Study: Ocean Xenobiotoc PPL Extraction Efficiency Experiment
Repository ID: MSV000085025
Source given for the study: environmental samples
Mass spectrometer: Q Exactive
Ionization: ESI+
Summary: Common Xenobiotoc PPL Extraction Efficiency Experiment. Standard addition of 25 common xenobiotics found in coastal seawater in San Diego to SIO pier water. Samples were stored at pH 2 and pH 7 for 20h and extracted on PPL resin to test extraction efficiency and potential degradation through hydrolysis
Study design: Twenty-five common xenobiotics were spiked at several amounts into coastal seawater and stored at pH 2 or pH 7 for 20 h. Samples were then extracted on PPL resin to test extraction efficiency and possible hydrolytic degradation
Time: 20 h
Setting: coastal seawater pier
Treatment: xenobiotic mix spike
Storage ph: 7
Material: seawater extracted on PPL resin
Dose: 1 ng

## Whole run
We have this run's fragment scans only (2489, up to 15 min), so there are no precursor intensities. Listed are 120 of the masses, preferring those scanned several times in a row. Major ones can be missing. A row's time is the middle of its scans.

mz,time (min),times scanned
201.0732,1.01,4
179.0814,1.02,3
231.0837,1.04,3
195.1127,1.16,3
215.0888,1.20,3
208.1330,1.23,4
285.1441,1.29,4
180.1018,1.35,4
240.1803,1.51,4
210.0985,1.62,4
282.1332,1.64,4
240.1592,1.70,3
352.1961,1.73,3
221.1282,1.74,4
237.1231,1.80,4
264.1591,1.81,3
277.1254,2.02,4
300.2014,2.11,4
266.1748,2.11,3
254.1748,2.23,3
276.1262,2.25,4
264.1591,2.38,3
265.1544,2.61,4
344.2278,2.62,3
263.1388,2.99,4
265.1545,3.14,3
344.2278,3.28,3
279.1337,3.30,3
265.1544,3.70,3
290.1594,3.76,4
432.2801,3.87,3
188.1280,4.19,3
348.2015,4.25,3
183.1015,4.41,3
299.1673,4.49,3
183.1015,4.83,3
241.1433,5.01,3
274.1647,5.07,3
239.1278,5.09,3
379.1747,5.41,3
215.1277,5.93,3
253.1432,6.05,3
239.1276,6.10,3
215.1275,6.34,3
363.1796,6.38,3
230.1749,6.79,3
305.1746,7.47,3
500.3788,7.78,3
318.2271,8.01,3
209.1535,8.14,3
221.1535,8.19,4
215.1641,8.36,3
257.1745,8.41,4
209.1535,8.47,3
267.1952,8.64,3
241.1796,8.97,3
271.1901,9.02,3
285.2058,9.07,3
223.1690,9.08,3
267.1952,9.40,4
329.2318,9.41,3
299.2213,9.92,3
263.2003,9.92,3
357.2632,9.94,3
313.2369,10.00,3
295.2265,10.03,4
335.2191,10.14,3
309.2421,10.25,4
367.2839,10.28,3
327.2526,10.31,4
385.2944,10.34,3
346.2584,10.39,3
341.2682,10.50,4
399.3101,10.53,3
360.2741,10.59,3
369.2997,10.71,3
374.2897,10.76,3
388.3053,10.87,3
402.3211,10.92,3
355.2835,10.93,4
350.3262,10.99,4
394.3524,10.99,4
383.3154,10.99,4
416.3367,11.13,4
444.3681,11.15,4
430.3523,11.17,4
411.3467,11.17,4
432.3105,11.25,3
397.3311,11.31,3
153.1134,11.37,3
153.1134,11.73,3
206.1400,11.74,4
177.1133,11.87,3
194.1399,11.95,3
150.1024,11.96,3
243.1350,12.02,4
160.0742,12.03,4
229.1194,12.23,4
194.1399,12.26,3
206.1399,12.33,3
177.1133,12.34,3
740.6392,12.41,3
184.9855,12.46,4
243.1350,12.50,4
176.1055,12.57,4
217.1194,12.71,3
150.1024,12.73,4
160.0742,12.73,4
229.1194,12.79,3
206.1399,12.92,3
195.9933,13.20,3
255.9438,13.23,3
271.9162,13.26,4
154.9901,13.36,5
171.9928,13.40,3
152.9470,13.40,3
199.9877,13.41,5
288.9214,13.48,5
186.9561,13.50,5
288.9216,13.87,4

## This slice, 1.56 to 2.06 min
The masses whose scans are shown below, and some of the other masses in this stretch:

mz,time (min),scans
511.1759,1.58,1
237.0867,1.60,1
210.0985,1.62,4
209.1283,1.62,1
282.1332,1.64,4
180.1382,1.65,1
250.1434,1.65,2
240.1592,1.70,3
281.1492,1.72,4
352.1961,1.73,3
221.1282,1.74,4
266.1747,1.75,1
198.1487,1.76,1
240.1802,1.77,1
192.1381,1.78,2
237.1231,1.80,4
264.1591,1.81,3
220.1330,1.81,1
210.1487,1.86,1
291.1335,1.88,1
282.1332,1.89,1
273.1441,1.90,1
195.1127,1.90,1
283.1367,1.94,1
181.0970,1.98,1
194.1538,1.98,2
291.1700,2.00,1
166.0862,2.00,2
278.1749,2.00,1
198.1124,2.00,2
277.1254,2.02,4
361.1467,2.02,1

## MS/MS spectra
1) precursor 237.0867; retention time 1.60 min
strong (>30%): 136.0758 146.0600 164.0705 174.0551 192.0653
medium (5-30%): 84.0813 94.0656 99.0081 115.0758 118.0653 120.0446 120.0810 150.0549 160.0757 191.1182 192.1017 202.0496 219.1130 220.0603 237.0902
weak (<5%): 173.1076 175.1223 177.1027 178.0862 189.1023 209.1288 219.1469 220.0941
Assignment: [M+H]+ of C11H12N2O4. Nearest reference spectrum Formylkynurenine, C(N)(CC(=O)c1ccccc1NC=O)C(=O)O; the fit is partial, so an isomer is as likely. Compound class: Organic oxygen compounds / Organooxygen compounds.
Annotated peaks:
- 237.0902 C11H13N2O4+ (precursor)
- 220.0603 C11H10NO4+ (NH3 lost)
- 202.0496 C11H8NO3+ (H2O + NH3 lost)
- 192.0653 C10H10NO3+ (CH3NO lost)
- 174.0551 C10H8NO2+ (CH5NO2 lost)
- 164.0705 C9H10NO2+ (C2H3NO2 lost)
- 150.0549 C8H8NO2+ (C3H5NO2 lost)
- 146.0600 C9H8NO+ (C2H5NO3 lost)
- 136.0758 C8H10NO+ (C3H3NO3 lost)
- 120.0446 C7H6NO+ (C4H7NO3 lost)
- 118.0653 C8H8N+ (C3H5NO4 lost)
- 99.0081 C4H3O3+ (C7H10N2O lost)
- 94.0656 C6H8N+ (C5H5NO4 lost)
- 84.0813 C5H10N+ (C6H3NO4 lost)

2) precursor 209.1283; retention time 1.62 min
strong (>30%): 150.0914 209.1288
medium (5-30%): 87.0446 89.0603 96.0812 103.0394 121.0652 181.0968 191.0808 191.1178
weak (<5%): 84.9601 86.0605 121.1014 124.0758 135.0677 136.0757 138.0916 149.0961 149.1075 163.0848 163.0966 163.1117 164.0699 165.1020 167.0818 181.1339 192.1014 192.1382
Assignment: Ion formula C11H17N2O2+; adduct and structure open.
Annotated peaks:
- 209.1288 C11H17N2O2+ (precursor)
- 192.1014 C11H14NO2+ (NH3 lost)
- 191.1178 C11H15N2O+ (H2O lost)
- 181.1339 C10H17N2O+ (CO lost)
- 181.0968 C9H13N2O2+ (C2H4 lost)
- 167.0818 C8H11N2O2+ (C3H6 lost)
- 165.1020 C9H13N2O+ (C2H4O lost)
- 150.0914 C9H12NO+ (C2H5NO lost)
- 149.1075 C9H13N2+ (C2H4O2 lost)
- 149.0961 C10H13O+ (CH4N2O lost)
- 138.0916 C8H12NO+ (C3H5NO lost)
- 136.0757 C8H10NO+ (C3H7NO lost)
- 124.0758 C7H10NO+ (C4H7NO lost)
- 121.0652 C8H9O+ (C3H8N2O lost)
- 96.0812 C6H10N+ (C5H7NO2 lost)
- 87.0446 C4H7O2+ (C7H10N2 lost)
- 86.0605 C4H8NO+ (C7H9NO lost)

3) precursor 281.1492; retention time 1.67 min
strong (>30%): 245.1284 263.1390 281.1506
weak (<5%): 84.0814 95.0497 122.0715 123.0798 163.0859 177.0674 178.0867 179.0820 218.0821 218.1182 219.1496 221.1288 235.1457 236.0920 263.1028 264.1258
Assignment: Ion formula C14H21N2O4+; adduct and structure open.
Possible structures for C14H20N2O4 [M+H]+ (probability):
- NCCCC(NC(Cc1ccccc1)C(=O)O)C(=O)O, p=0.16
- 2,5-bis(propylamino)terephthalic acid, CCCNc1cc(C(=O)O)c(NCCC)cc1C(=O)O, p=0.09
- not listed, p=0.75
Annotated peaks:
- 281.1506 C14H21N2O4+ (precursor)
- 263.1390 C14H19N2O3+ (H2O lost)
- 245.1284 C14H17N2O2+ (2 H2O lost)
- 236.0920 C12H14NO4+ (C2H7N lost)
- 221.1288 C12H17N2O2+ (C2H4O2 lost)
- 178.0867 C10H12NO2+ (C4H9NO2 lost)
- 84.0814 C5H10N+ (C9H11NO4 lost)

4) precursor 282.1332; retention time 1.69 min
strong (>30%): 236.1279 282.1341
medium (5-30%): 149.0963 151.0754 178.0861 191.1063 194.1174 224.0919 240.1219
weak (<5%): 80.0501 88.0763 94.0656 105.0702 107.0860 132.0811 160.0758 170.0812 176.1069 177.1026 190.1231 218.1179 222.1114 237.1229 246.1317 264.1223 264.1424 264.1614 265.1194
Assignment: Likely formula C14H19NO5 ([M+H]+, ion C14H20NO5+). Likely class: Carboxylic acids and derivatives.
Possible structures for C14H19NO5 [M+H]+ (probability):
- CC(=O)C=CC=C(C)C1CNC(C(=O)O)C1CC(=O)O (in silico), p=0.22
- not listed, p=0.78
Annotated peaks:
- 282.1341 C14H20NO5+ (precursor)
- 236.1279 C13H18NO3+ (CH2O2 lost)
- 224.0919 C11H14NO4+ (C3H6O lost)
- 218.1179 C13H16NO2+ (CH2O2 + H2O lost)
- 194.1174 C11H16NO2+ (C3H4O3 lost)
- 191.1063 C12H15O2+ (C2H5NO3 lost)
- 190.1231 C12H16NO+ (C2H4O4 lost)
- 178.0861 C10H12NO2+ (C4H8O3 lost)
- 176.1069 C11H14NO+ (C3H6O4 lost)
- 170.0812 C8H12NO3+ (C6H8O2 lost)
- 160.0758 C10H10NO+ (C4H10O4 lost)
- 151.0754 C9H11O2+ (C5H9NO3 lost)
- 149.0963 C10H13O+ (C4H7NO4 lost)
- 132.0811 C9H10N+ (C5H10O5 lost)
- 107.0860 C8H11+ (C6H9NO5 lost)
- 105.0702 C8H9+ (C6H11NO5 lost)
- 94.0656 C6H8N+ (C8H12O5 lost)
- 88.0763 C4H10NO+ (C10H10O4 lost)
- 80.0501 C5H6N+

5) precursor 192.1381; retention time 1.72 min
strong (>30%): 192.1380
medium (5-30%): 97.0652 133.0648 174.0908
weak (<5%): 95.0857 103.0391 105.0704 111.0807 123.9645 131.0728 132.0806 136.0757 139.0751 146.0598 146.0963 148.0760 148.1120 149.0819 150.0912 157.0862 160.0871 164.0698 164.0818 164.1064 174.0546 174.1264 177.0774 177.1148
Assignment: Ion formula C12H18NO+; adduct and structure open.
Annotated peaks:
- 192.1380 C12H18NO+ (precursor)
- 164.1064 C10H14NO+ (C2H4 lost)
- 150.0912 C9H12NO+ (C3H6 lost)
- 148.1120 C10H14N+ (C2H4O lost)
- 148.0760 C9H10NO+ (C3H8 lost)
- 146.0963 C10H12N+ (C2H6O lost)
- 136.0757 C8H10NO+ (C4H8 lost)
- 133.0648 C9H9O+ (C3H9N lost)
- 132.0806 C9H10N+ (C3H8O lost)
- 111.0807 C7H11O+ (C5H7N lost)
- 105.0704 C8H9+ (C4H9NO lost)
- 97.0652 C6H9O+ (C6H9N lost)
- 95.0857 C7H11+ (C5H7NO lost)

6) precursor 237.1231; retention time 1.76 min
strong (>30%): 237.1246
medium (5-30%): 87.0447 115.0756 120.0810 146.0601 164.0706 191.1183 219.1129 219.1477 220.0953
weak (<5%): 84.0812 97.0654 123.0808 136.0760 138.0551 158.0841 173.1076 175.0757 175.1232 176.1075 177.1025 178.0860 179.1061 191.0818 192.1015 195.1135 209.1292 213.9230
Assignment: Likely formula C12H16N2O3 ([M+H]+, ion C12H17N2O3+).
Annotated peaks:
- 237.1246 C12H17N2O3+ (precursor)
- 219.1129 C12H15N2O2+ (H2O lost)
- 209.1292 C11H17N2O2+ (CO lost)
- 195.1135 C10H15N2O2+ (C2H2O lost)
- 192.1015 C11H14NO2+ (CH3NO lost)
- 191.1183 C11H15N2O+ (CH2O2 lost)
- 191.0818 C10H11N2O2+ (C2H6O lost)
- 179.1061 C11H15O2+ (CH2N2O lost)
- 178.0860 C10H12NO2+ (C2H5NO lost)
- 177.1025 C10H13N2O+ (C2H4O2 lost)
- 176.1075 C11H14NO+ (CH3NO2 lost)
- 175.1232 C11H15N2+ (CH2O3 lost)
- 175.0757 C11H11O2+ (CH6N2O lost)
- 173.1076 C11H13N2+ (CH2O2 + H2O lost)
- 164.0706 C9H10NO2+ (C3H7NO lost)
- 158.0841 C10H10N2+•
- 146.0601 C9H8NO+ (C3H9NO2 lost)
- 138.0551 C7H8NO2+ (C5H9NO lost)
- 136.0760 C8H10NO+ (C4H7NO2 lost)
- 120.0810 C8H10N+ (C4H7NO3 lost)
- 115.0756 C6H11O2+ (C6H6N2O lost)
- 97.0654 C6H9O+ (C6H8N2O2 lost)
- 87.0447 C4H7O2+ (C8H10N2O lost)
- 84.0812 C5H10N+ (C7H7NO3 lost)

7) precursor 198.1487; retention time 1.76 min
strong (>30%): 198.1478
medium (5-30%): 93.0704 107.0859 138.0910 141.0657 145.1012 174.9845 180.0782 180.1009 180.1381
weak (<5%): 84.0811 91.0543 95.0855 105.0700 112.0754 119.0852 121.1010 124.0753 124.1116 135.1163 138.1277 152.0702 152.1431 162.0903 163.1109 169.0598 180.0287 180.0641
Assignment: Ion formula C11H20NO2+; adduct and structure open.
Annotated peaks:
- 198.1478 C11H20NO2+ (precursor)
- 180.1381 C11H18NO+ (H2O lost)
- 152.1431 C10H18N+ (CH2O2 lost)
- 145.1012 C11H13+ (2 H2O + NH3 lost)
- 138.1277 C9H16N+ (C2H4O2 lost)
- 138.0910 C8H12NO+ (C3H8O lost)
- 135.1163 C10H15+ (CH5NO2 lost)
- 124.1116 C8H14N+ (C3H6O2 lost)
- 124.0753 C7H10NO+ (C4H10O lost)
- 119.0852 C9H11+
- 112.0754 C6H10NO+ (C5H10O lost)
- 107.0859 C8H11+ (C3H9NO2 lost)
- 105.0700 C8H9+
- 95.0855 C7H11+ (C4H9NO2 lost)
- 93.0704 C7H9+ (C4H11NO2 lost)
- 91.0543 C7H7+
- 84.0811 C5H10N+ (C6H10O2 lost)

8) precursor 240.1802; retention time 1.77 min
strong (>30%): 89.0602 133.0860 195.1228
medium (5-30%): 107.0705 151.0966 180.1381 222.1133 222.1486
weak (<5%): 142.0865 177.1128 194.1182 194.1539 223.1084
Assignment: Likely formula C10H22O5 ([M+NH4]+, ion C10H26NO5+).
Possible structures for C10H22O5 [M+NH4]+ (probability):
- 3,6,9,12-Tetraoxatetradecan-1-ol, CCOCCOCCOCCOCCO, p=0.43
- not listed, p=0.57
Annotated peaks:
- 195.1228 C8H19O5+ (C2H7N lost)
- 177.1128 C8H17O4+
- 151.0966 C6H15O4+ (C4H11NO lost)
- 107.0705 C4H11O3+ (C6H15NO2 lost)
- 89.0602 C4H9O2+

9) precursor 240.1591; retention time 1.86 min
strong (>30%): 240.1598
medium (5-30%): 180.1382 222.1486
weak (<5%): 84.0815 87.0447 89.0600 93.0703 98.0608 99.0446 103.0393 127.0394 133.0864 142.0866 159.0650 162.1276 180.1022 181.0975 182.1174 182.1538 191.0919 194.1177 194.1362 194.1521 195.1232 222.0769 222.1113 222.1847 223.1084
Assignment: Likely formula C13H21NO3 ([M+H]+, ion C13H22NO3+).
Annotated peaks:
- 240.1598 C13H22NO3+ (precursor)
- 222.1486 C13H20NO2+ (H2O lost)
- 194.1177 C11H16NO2+ (C2H6O lost)
- 182.1538 C11H20NO+ (C2H2O2 lost)
- 182.1174 C10H16NO2+ (C3H6O lost)
- 180.1382 C11H18NO+ (C2H4O2 lost)
- 180.1022 C10H14NO2+ (C3H8O lost)
- 162.1276 C11H16N+ (C2H6O3 lost)
- 142.0866 C7H12NO2+ (C6H10O lost)
- 127.0394 C6H7O3+ (C7H15N lost)
- 103.0393 C4H7O3+ (C9H15N lost)
- 99.0446 C5H7O2+ (C8H15NO lost)
- 98.0608 C5H8NO+ (C8H14O2 lost)
- 93.0703 C7H9+ (C6H13NO3 lost)
- 87.0447 C4H7O2+ (C9H15NO lost)
- 84.0815 C5H10N+ (C8H12O3 lost)

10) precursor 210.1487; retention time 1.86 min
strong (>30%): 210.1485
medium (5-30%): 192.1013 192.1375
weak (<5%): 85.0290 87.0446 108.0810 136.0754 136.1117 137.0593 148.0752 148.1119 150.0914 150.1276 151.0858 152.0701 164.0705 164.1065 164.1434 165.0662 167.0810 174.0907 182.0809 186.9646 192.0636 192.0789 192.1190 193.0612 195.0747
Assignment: Likely formula C12H19NO2 ([M+H]+, ion C12H20NO2+).

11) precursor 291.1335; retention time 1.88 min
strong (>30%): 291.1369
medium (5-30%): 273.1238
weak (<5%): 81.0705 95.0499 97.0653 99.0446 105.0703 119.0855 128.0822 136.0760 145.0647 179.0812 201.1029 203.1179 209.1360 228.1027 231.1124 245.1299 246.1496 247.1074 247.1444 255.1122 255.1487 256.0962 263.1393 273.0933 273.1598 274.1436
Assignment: Neutral losses: H2O to 273.1238, 2 H2O to 255.1122, CO2 to 247.1444, CH2O2 to 245.1299. Ranked ion formulas (unconfirmed): C15H19N2O4+, score 0.86. Top candidate: [M+H]+ of C15H18N2O4. If C15H19N2O4+: fragments: 273.1238 C15H17N2O3+, 263.1393 C14H19N2O3+, 247.1444 C14H19N2O2+, 247.1074 C13H15N2O3+, 245.1299 C14H17N2O2+, 231.1124 C13H15N2O2+, 228.1027 C14H14NO2+, 203.1179 C12H15N2O+, 201.1029 C12H13N2O+, 179.0812 C9H11N2O2+, 145.0647 C10H9O+, 136.0760 C8H10NO+, 119.0855 C9H11+, 105.0703 C8H9+, 99.0446 C5H7O2+, 97.0653 C6H9O+, 95.0499 C6H7O+, 81.0705 C6H9+.

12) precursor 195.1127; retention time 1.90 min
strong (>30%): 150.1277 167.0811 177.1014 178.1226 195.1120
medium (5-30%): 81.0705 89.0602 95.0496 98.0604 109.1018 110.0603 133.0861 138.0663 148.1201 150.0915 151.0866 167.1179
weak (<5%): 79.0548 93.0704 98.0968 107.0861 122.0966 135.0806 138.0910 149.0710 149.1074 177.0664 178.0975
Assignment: Tentative composition C10H15N2O2+.

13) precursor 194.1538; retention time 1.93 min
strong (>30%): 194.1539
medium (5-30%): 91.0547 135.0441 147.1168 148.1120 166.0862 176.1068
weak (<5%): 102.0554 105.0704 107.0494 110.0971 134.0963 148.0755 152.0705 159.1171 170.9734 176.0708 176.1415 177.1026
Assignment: Likely formula C12H19NO ([M+H]+, ion C12H20NO+).

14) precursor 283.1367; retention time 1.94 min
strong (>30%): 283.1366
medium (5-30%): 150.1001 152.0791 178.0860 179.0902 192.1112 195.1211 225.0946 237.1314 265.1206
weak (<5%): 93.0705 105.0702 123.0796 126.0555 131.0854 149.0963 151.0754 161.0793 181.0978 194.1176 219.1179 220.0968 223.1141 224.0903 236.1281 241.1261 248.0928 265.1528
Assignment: Neutral losses: C2H2O to 241.1261, CH2O2 to 237.1314. Low-mass fragments fit 149.0963 C10H13O+, 131.0854 C10H11+, 126.0555 C6H8NO2+, 105.0702 C8H9+, 93.0705 C7H9+.

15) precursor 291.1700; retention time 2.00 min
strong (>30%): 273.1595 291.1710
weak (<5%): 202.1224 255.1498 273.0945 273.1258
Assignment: Tentatively Procaterol, CCC(NC(C)C)C(O)c1ccc(O)c2nc(O)ccc12 or a related isomer (C16H22N2O3, [M+H]+).
Possible structures for C16H22N2O3 [M+H]+ (probability):
- Procaterol, CCC(NC(C)C)C(O)c1ccc(O)c2nc(O)ccc12, p=0.39
- CC1CC23NC4CCN2C(=O)CCC32C(CC(=O)C42)C1O (in silico), p=0.03
- not listed, p=0.58
Annotated peaks:
- 291.1710 C16H23N2O3+ (precursor)
- 273.1595 C16H21N2O2+ (H2O lost)

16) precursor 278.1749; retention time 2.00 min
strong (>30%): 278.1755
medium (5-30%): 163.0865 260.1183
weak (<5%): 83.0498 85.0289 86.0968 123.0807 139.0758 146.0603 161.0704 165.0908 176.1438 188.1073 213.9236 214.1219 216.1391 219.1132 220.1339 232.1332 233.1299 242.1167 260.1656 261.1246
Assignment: Tentative composition C16H24NO3+.

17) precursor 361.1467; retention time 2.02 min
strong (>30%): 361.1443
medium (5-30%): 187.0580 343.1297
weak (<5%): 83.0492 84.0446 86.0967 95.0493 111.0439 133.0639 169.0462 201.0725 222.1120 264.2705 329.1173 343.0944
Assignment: Low-mass fragments fit 111.0439 C6H7O2+, 95.0493 C6H7O+, 86.0967 C5H12N+, 84.0446 C4H6NO+, 83.0492 C5H7O+. Commonly read as 86.0967 (leucine or isoleucine immonium), 84.0446 (glutamate or glutamine fragment), though other structures fit.

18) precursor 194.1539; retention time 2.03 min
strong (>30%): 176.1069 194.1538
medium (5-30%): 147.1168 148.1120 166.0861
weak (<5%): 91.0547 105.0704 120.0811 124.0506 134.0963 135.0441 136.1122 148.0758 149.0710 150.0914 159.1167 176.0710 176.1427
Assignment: Likely formula C12H19NO ([M+H]+, ion C12H20NO+).

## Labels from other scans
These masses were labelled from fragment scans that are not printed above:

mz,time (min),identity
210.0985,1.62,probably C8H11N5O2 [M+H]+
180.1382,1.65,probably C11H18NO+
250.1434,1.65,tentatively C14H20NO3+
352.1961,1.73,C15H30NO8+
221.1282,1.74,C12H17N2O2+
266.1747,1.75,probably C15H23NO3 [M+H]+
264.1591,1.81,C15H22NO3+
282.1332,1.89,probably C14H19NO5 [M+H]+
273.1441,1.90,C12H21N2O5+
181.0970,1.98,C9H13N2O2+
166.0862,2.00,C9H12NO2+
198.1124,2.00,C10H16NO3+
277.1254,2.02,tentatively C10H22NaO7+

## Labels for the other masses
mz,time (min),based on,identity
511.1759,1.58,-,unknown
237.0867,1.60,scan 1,"tentatively Formylkynurenine or an isomer, C11H12N2O4 [M+H]+"
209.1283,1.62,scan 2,C11H17N2O2+
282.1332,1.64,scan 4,probably C14H19NO5 [M+H]+
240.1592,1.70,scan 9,probably C13H21NO3 [M+H]+
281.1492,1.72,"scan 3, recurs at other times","C14H21N2O4+ (perhaps background, or a peak's tail)"
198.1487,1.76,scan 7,C11H20NO2+
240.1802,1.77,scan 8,probably C10H22O5 [M+NH4]+
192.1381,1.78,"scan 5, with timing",probably [M+H-H2O]+ of the molecule that gives 210.1487 (C12H19NO2)
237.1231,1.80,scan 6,probably C12H16N2O3 [M+H]+
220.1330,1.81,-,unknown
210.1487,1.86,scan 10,probably C12H19NO2 [M+H]+
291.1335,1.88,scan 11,unknown
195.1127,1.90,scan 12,tentatively C10H15N2O2+
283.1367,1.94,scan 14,unknown
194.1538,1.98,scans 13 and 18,probably C12H19NO [M+H]+
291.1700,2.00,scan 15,"tentatively Procaterol or an isomer, C16H22N2O3 [M+H]+"
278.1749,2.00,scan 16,tentatively C16H24NO3+
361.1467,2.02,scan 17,unknown

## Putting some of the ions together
- At 1.86 min, 2 masses probably come from one molecule, C12H19NO2: 210.1487 [M+H]+ and 192.1381 [M+H-H2O]+.